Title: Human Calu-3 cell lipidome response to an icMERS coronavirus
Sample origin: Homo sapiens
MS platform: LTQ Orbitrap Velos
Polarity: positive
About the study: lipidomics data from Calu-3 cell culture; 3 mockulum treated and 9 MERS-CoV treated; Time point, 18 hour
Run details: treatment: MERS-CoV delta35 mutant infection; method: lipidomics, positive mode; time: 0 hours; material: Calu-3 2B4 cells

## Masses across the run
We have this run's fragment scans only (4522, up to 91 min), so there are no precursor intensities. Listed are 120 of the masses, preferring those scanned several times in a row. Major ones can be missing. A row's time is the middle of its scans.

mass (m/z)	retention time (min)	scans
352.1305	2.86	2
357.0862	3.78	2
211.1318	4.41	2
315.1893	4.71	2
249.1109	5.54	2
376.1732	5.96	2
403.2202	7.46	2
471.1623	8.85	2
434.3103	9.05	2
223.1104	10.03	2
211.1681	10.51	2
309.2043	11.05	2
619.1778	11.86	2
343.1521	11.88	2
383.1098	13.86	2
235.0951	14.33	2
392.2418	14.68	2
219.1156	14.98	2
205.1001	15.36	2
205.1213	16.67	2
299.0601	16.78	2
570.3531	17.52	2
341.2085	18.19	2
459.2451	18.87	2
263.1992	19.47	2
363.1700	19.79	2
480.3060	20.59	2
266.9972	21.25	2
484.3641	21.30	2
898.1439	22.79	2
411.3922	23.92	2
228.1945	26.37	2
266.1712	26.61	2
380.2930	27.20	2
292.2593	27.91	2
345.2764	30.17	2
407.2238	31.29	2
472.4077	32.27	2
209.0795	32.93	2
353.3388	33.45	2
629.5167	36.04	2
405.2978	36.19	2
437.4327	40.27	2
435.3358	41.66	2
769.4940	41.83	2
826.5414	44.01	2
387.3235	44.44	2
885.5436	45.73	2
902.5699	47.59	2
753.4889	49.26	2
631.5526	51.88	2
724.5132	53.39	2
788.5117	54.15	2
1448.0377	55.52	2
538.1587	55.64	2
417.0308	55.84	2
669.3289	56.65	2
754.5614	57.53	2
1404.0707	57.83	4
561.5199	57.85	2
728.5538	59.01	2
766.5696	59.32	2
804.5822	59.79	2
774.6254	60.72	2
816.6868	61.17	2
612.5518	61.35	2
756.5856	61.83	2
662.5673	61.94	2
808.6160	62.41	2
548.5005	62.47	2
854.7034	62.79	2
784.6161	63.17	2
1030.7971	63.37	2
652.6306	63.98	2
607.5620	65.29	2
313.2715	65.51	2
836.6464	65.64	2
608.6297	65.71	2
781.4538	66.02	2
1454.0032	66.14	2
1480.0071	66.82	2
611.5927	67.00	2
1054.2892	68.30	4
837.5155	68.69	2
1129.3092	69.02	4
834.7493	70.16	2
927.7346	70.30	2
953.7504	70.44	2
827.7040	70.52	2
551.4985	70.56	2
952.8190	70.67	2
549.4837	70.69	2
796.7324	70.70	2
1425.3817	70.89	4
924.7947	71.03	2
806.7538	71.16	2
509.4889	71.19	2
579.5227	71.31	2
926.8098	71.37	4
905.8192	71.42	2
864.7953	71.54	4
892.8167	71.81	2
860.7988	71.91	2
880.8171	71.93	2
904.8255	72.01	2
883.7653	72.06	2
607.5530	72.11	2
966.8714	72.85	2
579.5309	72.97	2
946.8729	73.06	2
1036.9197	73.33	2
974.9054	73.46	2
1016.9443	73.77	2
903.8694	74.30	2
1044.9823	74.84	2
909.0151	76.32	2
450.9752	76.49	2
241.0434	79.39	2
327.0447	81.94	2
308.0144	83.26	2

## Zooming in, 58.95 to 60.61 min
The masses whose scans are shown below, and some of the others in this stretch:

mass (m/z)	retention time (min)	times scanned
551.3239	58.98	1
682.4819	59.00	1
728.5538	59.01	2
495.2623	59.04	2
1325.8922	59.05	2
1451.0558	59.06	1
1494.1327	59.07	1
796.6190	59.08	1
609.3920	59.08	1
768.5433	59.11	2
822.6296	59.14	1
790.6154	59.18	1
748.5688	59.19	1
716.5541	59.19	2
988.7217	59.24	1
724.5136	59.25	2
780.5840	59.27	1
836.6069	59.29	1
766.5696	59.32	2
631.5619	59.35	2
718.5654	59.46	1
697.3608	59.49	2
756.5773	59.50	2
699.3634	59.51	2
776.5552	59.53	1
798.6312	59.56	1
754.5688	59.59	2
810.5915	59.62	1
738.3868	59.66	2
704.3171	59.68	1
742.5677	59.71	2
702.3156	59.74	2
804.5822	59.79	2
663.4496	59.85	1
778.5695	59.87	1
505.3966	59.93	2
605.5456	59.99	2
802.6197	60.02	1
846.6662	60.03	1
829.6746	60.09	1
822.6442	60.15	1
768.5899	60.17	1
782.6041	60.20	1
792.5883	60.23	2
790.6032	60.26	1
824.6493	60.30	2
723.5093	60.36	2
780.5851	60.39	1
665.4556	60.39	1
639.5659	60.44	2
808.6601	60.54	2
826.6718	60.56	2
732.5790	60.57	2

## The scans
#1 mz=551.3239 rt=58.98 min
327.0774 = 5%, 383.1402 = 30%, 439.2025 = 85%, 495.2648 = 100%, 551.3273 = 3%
Tentatively bis(2,4-ditert-butylphenyl) phenyl phosphate, CC(C)(C)c1ccc(OP(=O)(Oc2ccccc2)Oc2ccc(C(C)(C)C)cc2C(C)(C)C)c(C(C)(C)C)c1 (C34H47O4P, [M+H]+). Estimated probability 0.55. Likely class: Organic phosphoric acids and derivatives.
Annotated peaks:
551.3273 C34H48O4P+ (precursor)
495.2648 C30H40O4P+ loss of C4H8
439.2025 C26H32O4P+
383.1402 C22H24O4P+
327.0774 C18H16O4P+
Chance of each structure for C34H47O4P [M+H]+:
bis(2,4-ditert-butylphenyl) phenyl phosphate, CC(C)(C)c1ccc(OP(=O)(Oc2ccccc2)Oc2ccc(C(C)(C)C)cc2C(C)(C)C)c(C(C)(C)C)c1 (0.55)
something else (0.45)

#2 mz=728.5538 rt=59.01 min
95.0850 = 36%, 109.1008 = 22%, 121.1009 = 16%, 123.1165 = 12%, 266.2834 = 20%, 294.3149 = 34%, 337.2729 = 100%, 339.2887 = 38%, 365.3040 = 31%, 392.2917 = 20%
C41H79NO7P+; most likely C41H78NO7P as [M+H]+. No structure assigned. Estimated probability 0.97. Likely class: Glycerophospholipids.
Annotated peaks:
392.2917 C20H43NO4P+
365.3040 C23H41O3+
339.2887 C21H39O3+
337.2729 C21H37O3+
294.3149 C20H40N+
266.2834 C18H36N+
123.1165 C9H15+
121.1009 C9H13+
109.1008 C8H13+
95.0850 C7H11+

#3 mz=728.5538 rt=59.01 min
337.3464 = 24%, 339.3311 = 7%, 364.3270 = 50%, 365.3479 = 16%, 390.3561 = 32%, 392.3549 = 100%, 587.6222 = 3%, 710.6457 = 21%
Ion formula probably C41H79NO7P+. Estimated probability 0.82. Likely class: Glycerophospholipids. A better scan would help confirm this.
Annotated peaks:
390.3561 C22H48NO4+
337.3464 C23H45O+

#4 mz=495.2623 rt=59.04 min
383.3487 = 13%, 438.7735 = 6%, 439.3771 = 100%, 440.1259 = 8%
The ion is C30H40O4P+. A better scan would help confirm this. Much of the strong signal is not assigned to this ion.

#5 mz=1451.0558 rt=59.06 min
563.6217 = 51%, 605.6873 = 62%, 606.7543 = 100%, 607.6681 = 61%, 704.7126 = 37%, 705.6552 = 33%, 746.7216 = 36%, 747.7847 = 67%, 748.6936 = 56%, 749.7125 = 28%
Ion formula probably C79H154NO17P2+. A better scan would help confirm this. Much of the strong signal is not assigned to this ion.

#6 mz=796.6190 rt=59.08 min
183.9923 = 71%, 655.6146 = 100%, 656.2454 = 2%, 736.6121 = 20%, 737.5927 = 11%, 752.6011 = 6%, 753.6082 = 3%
Ion formula probably C46H87NO7P+. A better scan would help confirm this. Estimated probability 0.66.
Annotated peaks:
736.6121 C45H85O5P+•
655.6146 C41H84O3P+
183.9923 C7H5O4P+•

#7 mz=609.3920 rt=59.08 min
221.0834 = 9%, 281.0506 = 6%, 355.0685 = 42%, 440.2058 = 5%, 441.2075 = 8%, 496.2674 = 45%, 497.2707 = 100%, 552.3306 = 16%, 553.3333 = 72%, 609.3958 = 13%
Reads as siloxane background ion. Estimated probability 0.95.

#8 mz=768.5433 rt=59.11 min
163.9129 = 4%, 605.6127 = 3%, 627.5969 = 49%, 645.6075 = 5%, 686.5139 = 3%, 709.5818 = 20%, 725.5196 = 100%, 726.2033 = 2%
The ion is C41H80NNaO8P+. A better scan would help confirm this. Much of the strong signal is not assigned to this ion.

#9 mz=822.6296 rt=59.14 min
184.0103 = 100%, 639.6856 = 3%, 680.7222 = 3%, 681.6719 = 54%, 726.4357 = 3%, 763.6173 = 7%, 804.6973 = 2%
Ion formula probably C48H89NO7P+. A better scan would help confirm this. Much of the strong signal is not assigned to this ion.

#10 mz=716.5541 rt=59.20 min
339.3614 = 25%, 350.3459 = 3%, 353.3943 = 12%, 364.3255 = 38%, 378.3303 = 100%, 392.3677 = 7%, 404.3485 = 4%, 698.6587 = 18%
Ion formula probably C40H79NO7P+. A better scan would help confirm this.

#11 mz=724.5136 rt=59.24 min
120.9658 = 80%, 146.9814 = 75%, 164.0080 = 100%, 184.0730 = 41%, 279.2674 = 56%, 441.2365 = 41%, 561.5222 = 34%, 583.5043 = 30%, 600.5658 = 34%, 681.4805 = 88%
No annotation.

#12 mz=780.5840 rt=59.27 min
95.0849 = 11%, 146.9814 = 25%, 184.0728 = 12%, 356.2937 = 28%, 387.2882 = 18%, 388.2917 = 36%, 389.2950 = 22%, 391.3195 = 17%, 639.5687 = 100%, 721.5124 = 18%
The ion is C45H83NO7P+. Estimated probability 0.91. Likely class: Glycerophospholipids.
Annotated peaks:
721.5124 C42H74O7P+ loss of C3H9N
639.5687 C43H75O3+
391.3195 C25H43O3+
387.2882 C25H39O3+
356.2937 C24H38NO+
184.0728 C5H15NO4P+
95.0849 C7H11+

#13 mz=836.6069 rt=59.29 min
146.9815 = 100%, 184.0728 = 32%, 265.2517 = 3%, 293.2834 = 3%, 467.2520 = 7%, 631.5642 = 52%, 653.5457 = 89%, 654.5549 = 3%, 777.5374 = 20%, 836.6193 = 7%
C46H88NNaO8P+; most likely C46H88NO8P as [M+Na]+. No structure assigned. Estimated probability 0.73. Likely class: Glycerophospholipids. A better scan would help confirm this.
Annotated peaks:
836.6193 C46H88NNaO8P+ (precursor)
777.5374 C43H79NaO8P+ loss of C3H9N
467.2520 C23H41NaO6P+
146.9815 C2H5NaO4P+

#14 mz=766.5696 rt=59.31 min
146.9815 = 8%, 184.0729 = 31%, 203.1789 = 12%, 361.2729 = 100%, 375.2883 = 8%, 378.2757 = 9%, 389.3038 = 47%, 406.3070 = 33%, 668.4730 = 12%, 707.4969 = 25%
The ion is C44H81NO7P+. Estimated probability 1.00. Likely class: Glycerophospholipids.
Annotated peaks:
707.4969 C41H72O7P+ loss of C3H9N
668.4730 C38H69O7P+•
406.3070 C21H45NO4P+
389.3038 C25H41O3+
378.2757 C19H41NO4P+
375.2883 C24H39O3+
361.2729 C23H37O3+
203.1789 C15H23+
184.0729 C5H15NO4P+

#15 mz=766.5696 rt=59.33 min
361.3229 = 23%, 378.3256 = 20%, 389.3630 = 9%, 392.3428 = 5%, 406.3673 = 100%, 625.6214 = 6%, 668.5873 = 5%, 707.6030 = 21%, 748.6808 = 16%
Ion formula probably C44H81NO7P+. Estimated probability 0.70.
Annotated peaks:
406.3673 C26H48NO2+
389.3630 C23H49O4+

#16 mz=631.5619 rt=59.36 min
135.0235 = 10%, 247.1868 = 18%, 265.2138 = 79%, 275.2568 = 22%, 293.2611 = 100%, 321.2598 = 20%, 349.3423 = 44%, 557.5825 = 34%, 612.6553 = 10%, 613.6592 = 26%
Ion formula probably C41H75O4+. A better scan would help confirm this.

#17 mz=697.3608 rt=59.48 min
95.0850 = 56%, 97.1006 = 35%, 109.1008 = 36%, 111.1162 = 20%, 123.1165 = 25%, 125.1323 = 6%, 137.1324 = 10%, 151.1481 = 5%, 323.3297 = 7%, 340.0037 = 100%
Small ions: 137.1324 C10H17+, 125.1323 C9H17+, 123.1165 C9H15+, 111.1162 C8H15+, 109.1008 C8H13+, 97.1006 C7H13+, 95.0850 C7H11+.

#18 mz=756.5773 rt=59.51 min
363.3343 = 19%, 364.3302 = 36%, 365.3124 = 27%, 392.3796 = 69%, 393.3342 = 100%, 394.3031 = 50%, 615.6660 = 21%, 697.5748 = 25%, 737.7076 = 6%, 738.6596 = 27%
Ion formula probably C43H81NO7P+. What was isolated is the M+2 isotope of that ion.

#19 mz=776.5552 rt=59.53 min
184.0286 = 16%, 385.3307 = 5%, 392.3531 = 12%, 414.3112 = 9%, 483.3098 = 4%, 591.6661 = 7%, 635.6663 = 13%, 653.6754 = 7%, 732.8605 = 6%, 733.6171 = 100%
Ion formula probably C45H79NO7P+. A better scan would help confirm this. Much of the strong signal is not assigned to this ion.

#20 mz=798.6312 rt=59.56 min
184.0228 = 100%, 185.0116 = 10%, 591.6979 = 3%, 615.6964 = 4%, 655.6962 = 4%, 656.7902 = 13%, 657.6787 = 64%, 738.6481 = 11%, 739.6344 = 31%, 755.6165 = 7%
Ion formula probably C46H89NO7P+. A better scan would help confirm this.

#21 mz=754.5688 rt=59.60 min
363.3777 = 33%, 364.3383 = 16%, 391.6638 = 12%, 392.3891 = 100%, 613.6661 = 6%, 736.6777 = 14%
The ion is C43H81NO7P+. Estimated probability 0.98. Likely class: Glycerophospholipids. A better scan would help confirm this.
Annotated peaks:
392.3891 C26H50NO+

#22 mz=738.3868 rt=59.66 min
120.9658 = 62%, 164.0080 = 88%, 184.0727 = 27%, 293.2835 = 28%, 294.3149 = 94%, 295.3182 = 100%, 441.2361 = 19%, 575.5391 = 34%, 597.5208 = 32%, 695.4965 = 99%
Unassigned.

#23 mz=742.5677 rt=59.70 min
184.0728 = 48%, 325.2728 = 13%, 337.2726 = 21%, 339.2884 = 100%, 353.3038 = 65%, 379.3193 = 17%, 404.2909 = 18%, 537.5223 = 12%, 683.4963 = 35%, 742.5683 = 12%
Ion formula probably C42H81NO7P+.
Annotated peaks:
742.5683 C42H81NO7P+ (precursor)
683.4963 C39H72O7P+ loss of C3H9N
537.5223 C35H69O3+
404.2909 C21H43NO4P+
379.3193 C24H43O3+
353.3038 C22H41O3+
339.2884 C21H39O3+
337.2726 C21H37O3+
325.2728 C20H37O3+
184.0728 C5H15NO4P+

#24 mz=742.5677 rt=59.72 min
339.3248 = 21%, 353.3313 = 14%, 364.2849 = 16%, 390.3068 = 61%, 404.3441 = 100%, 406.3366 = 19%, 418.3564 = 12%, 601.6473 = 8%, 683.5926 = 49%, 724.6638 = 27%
Likely the lipid PC O-34:3 (C42H80NO7P, [M+H]+). A better scan would help confirm this. Estimated probability 0.80.
Annotated peaks:
364.2849 C22H38NO3+
339.3248 C22H43O2+

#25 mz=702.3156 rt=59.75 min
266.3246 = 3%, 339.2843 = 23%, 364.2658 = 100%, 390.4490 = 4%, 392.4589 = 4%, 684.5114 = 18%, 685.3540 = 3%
Unassigned.

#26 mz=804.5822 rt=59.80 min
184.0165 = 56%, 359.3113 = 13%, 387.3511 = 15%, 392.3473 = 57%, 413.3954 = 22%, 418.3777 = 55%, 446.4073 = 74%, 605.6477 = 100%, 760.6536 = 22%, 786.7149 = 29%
The ion is C47H83NO7P+. A better scan would help confirm this.

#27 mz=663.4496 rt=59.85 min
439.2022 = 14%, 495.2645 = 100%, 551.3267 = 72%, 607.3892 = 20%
[M+H]+ of C42H63O4P; probably Tris(2,4-di-tert-butylphenyl)phosphate, CC(C)(C)c1ccc(OP(=O)(Oc2ccc(C(C)(C)C)cc2C(C)(C)C)Oc2ccc(C(C)(C)C)cc2C(C)(C)C)c(C(C)(C)C)c1 or a near isomer. Estimated probability 0.75. Likely class: Organic phosphoric acids and derivatives.
Annotated peaks:
607.3892 C38H56O4P+ loss of C4H8
551.3267 C34H48O4P+
495.2645 C30H40O4P+
439.2022 C26H32O4P+
Chance of each structure for C42H63O4P [M+H]+:
Tris(2,4-di-tert-butylphenyl)phosphate, CC(C)(C)c1ccc(OP(=O)(Oc2ccc(C(C)(C)C)cc2C(C)(C)C)Oc2ccc(C(C)(C)C)cc2C(C)(C)C)c(C(C)(C)C)c1 (0.40)
tris(3,5-ditert-butylphenyl) phosphate, CC(C)(C)c1cc(OP(=O)(Oc2cc(C(C)(C)C)cc(C(C)(C)C)c2)Oc2cc(C(C)(C)C)cc(C(C)(C)C)c2)cc(C(C)(C)C)c1 (0.04)
something else (0.56)

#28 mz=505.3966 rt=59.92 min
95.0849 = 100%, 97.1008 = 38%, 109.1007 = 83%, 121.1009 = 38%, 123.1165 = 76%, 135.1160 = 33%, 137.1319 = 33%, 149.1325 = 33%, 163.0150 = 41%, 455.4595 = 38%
Ion formula probably C30H53N2O4+. A better scan would help confirm this. Estimated probability 0.73.
Annotated peaks:
149.1325 C11H17+
137.1319 C10H17+
135.1160 C10H15+
123.1165 C9H15+
121.1009 C9H13+
109.1007 C8H13+
97.1008 C7H13+
95.0849 C7H11+

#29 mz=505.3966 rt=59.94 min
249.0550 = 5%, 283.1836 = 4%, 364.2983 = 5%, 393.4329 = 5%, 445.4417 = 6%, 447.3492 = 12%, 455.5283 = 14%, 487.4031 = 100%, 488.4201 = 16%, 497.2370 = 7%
Ion formula probably C30H53N2O4+. A better scan would help confirm this.

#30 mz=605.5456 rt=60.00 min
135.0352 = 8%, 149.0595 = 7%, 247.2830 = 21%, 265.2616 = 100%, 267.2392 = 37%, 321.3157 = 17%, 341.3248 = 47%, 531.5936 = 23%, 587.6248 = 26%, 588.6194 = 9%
The ion is C39H73O4+. A better scan would help confirm this.

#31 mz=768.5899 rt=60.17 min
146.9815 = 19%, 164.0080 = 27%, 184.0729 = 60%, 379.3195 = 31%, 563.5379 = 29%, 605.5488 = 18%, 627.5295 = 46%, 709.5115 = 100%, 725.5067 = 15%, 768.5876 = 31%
A weak lead: PC 36:2, C44H84NO8P, [M+H-H2O]+. A better scan would help confirm this. Estimated probability 0.52.
Annotated peaks:
768.5876 C44H83NO7P+ (precursor)
709.5115 C41H74O7P+ loss of C3H9N
605.5488 C39H73O4+
563.5379 C37H71O3+
379.3195 C24H43O3+
184.0729 C5H15NO4P+

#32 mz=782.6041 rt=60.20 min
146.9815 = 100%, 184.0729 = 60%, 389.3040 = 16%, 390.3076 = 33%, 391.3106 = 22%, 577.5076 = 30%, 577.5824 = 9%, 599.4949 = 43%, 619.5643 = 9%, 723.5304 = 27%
Ion formula probably C45H85NO7P+. A better scan would help confirm this.

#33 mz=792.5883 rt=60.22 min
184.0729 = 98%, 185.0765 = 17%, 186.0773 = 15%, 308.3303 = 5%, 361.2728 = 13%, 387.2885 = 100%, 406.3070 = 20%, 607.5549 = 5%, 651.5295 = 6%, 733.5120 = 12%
Ion formula probably C46H83NO7P+. Estimated probability 0.80. Likely class: Glycerophospholipids.
Annotated peaks:
733.5120 C43H74O7P+ loss of C3H9N
406.3070 C21H45NO4P+
387.2885 C25H39O3+
361.2728 C23H37O3+
308.3303 C21H42N+
184.0729 C5H15NO4P+

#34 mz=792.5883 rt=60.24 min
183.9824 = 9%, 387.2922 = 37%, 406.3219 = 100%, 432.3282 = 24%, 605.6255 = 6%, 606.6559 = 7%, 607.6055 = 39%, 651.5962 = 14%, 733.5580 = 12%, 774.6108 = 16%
Ion formula probably C46H83NO7P+. A better scan would help confirm this. Estimated probability 0.78.
Annotated peaks:
607.6055 C43H77N+•
387.2922 C28H37N+•

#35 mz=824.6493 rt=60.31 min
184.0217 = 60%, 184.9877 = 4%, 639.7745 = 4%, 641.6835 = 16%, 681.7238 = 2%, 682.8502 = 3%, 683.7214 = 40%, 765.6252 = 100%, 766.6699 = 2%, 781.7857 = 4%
The ion is C48H91NO7P+. A better scan would help confirm this.

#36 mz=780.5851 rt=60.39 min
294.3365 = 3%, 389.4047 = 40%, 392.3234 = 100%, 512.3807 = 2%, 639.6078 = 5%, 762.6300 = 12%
The ion is C45H83NO7P+. A better scan would help confirm this.

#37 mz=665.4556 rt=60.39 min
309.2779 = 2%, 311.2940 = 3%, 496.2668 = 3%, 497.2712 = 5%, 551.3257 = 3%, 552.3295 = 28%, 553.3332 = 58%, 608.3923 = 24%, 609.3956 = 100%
Ion formula probably C42H64O4P+. What was isolated is the M+2 isotope of that ion.

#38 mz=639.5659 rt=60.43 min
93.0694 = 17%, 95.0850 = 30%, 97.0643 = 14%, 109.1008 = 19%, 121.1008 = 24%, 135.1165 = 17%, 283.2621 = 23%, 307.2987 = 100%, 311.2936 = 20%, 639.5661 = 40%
Ion formula probably C43H75O3+.
Annotated peaks:
639.5661 C43H75O3+ (precursor)
311.2936 C20H39O2+
307.2987 C21H39O+
283.2621 C18H35O2+
135.1165 C10H15+
121.1008 C9H13+
109.1008 C8H13+
97.0643 C6H9O+
95.0850 C7H11+
93.0694 C7H9+

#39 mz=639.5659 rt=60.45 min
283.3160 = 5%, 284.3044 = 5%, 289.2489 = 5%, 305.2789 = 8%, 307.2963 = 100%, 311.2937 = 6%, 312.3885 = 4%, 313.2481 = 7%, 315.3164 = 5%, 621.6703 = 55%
Ion formula probably C43H75O3+. A better scan would help confirm this. Much of the strong signal is not assigned to this ion.

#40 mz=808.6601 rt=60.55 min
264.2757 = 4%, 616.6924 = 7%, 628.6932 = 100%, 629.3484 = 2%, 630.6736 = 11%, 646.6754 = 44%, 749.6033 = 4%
The ion is C48H90NO8+. A better scan would help confirm this.

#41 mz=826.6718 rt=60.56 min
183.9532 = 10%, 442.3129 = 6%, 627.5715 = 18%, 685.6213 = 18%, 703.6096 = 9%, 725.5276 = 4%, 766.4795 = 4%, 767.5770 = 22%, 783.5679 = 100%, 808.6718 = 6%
Ion formula probably C48H92NO9+. Much of the strong signal is not assigned to this ion.

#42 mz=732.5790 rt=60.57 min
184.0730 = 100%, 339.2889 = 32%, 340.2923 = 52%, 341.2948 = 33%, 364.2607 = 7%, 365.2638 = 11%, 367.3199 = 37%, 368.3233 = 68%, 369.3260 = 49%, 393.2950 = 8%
No annotation.

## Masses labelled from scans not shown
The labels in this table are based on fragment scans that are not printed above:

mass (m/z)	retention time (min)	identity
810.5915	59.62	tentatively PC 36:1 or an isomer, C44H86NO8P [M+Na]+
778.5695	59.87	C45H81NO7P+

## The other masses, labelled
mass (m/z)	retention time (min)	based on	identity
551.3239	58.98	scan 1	tentatively bis(2,4-ditert-butylphenyl) phenyl phosphate, C34H47O4P [M+H]+, usually a lab contaminant
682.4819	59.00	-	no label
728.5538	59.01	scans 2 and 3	probably C41H78NO7P [M+H]+
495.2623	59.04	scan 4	probably C30H40O4P+ (the spectrum may be mixed)
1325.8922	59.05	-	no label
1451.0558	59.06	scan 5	tentatively C79H154NO17P2+ (the spectrum may be mixed)
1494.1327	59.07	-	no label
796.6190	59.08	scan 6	tentatively C46H87NO7P+
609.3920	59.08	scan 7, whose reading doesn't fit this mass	no label
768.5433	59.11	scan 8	probably C41H80NNaO8P+ (the spectrum may be mixed)
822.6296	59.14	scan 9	tentatively C48H89NO7P+ (the spectrum may be mixed)
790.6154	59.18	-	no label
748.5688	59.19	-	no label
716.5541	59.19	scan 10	tentatively C40H79NO7P+
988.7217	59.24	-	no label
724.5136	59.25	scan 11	no label
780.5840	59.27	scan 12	C45H83NO7P+
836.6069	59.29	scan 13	probably C46H88NO8P [M+Na]+
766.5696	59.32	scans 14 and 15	C44H81NO7P+
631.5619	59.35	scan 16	tentatively C41H75O4+
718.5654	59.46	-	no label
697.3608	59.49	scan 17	no label
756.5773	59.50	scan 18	perhaps an isotope peak of C43H81NO7P+
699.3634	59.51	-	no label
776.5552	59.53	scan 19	tentatively C45H79NO7P+ (the spectrum may be mixed)
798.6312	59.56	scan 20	tentatively C46H89NO7P+
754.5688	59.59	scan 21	probably C43H81NO7P+
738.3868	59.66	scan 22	no label
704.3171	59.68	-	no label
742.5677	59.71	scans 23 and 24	likely PC O-34:3, C42H80NO7P [M+H]+
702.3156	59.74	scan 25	no label
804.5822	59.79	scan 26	probably C47H83NO7P+
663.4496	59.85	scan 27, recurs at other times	likely Tris(2,4-di-tert-butylphenyl)phosphate or an isomer, C42H63O4P [M+H]+, usually a lab contaminant (perhaps background, or a peak's tail)
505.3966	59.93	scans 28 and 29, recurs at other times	tentatively C30H53N2O4+ (perhaps background, or a peak's tail)
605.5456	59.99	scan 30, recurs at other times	probably C39H73O4+ (perhaps background, or a peak's tail)
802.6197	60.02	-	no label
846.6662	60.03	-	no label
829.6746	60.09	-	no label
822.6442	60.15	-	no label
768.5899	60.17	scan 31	tentatively PC 36:2, C44H84NO8P [M+H-H2O]+
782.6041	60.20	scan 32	tentatively C45H85NO7P+
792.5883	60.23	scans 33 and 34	tentatively C46H83NO7P+
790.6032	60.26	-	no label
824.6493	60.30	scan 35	probably C48H91NO7P+
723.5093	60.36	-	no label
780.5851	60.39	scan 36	probably C45H83NO7P+
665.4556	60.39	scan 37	perhaps an isotope peak of C42H64O4P+
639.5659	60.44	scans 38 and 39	tentatively C43H75O3+
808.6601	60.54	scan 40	probably C48H90NO8+
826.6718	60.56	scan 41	tentatively C48H92NO9+ (the spectrum may be mixed)
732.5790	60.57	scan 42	no label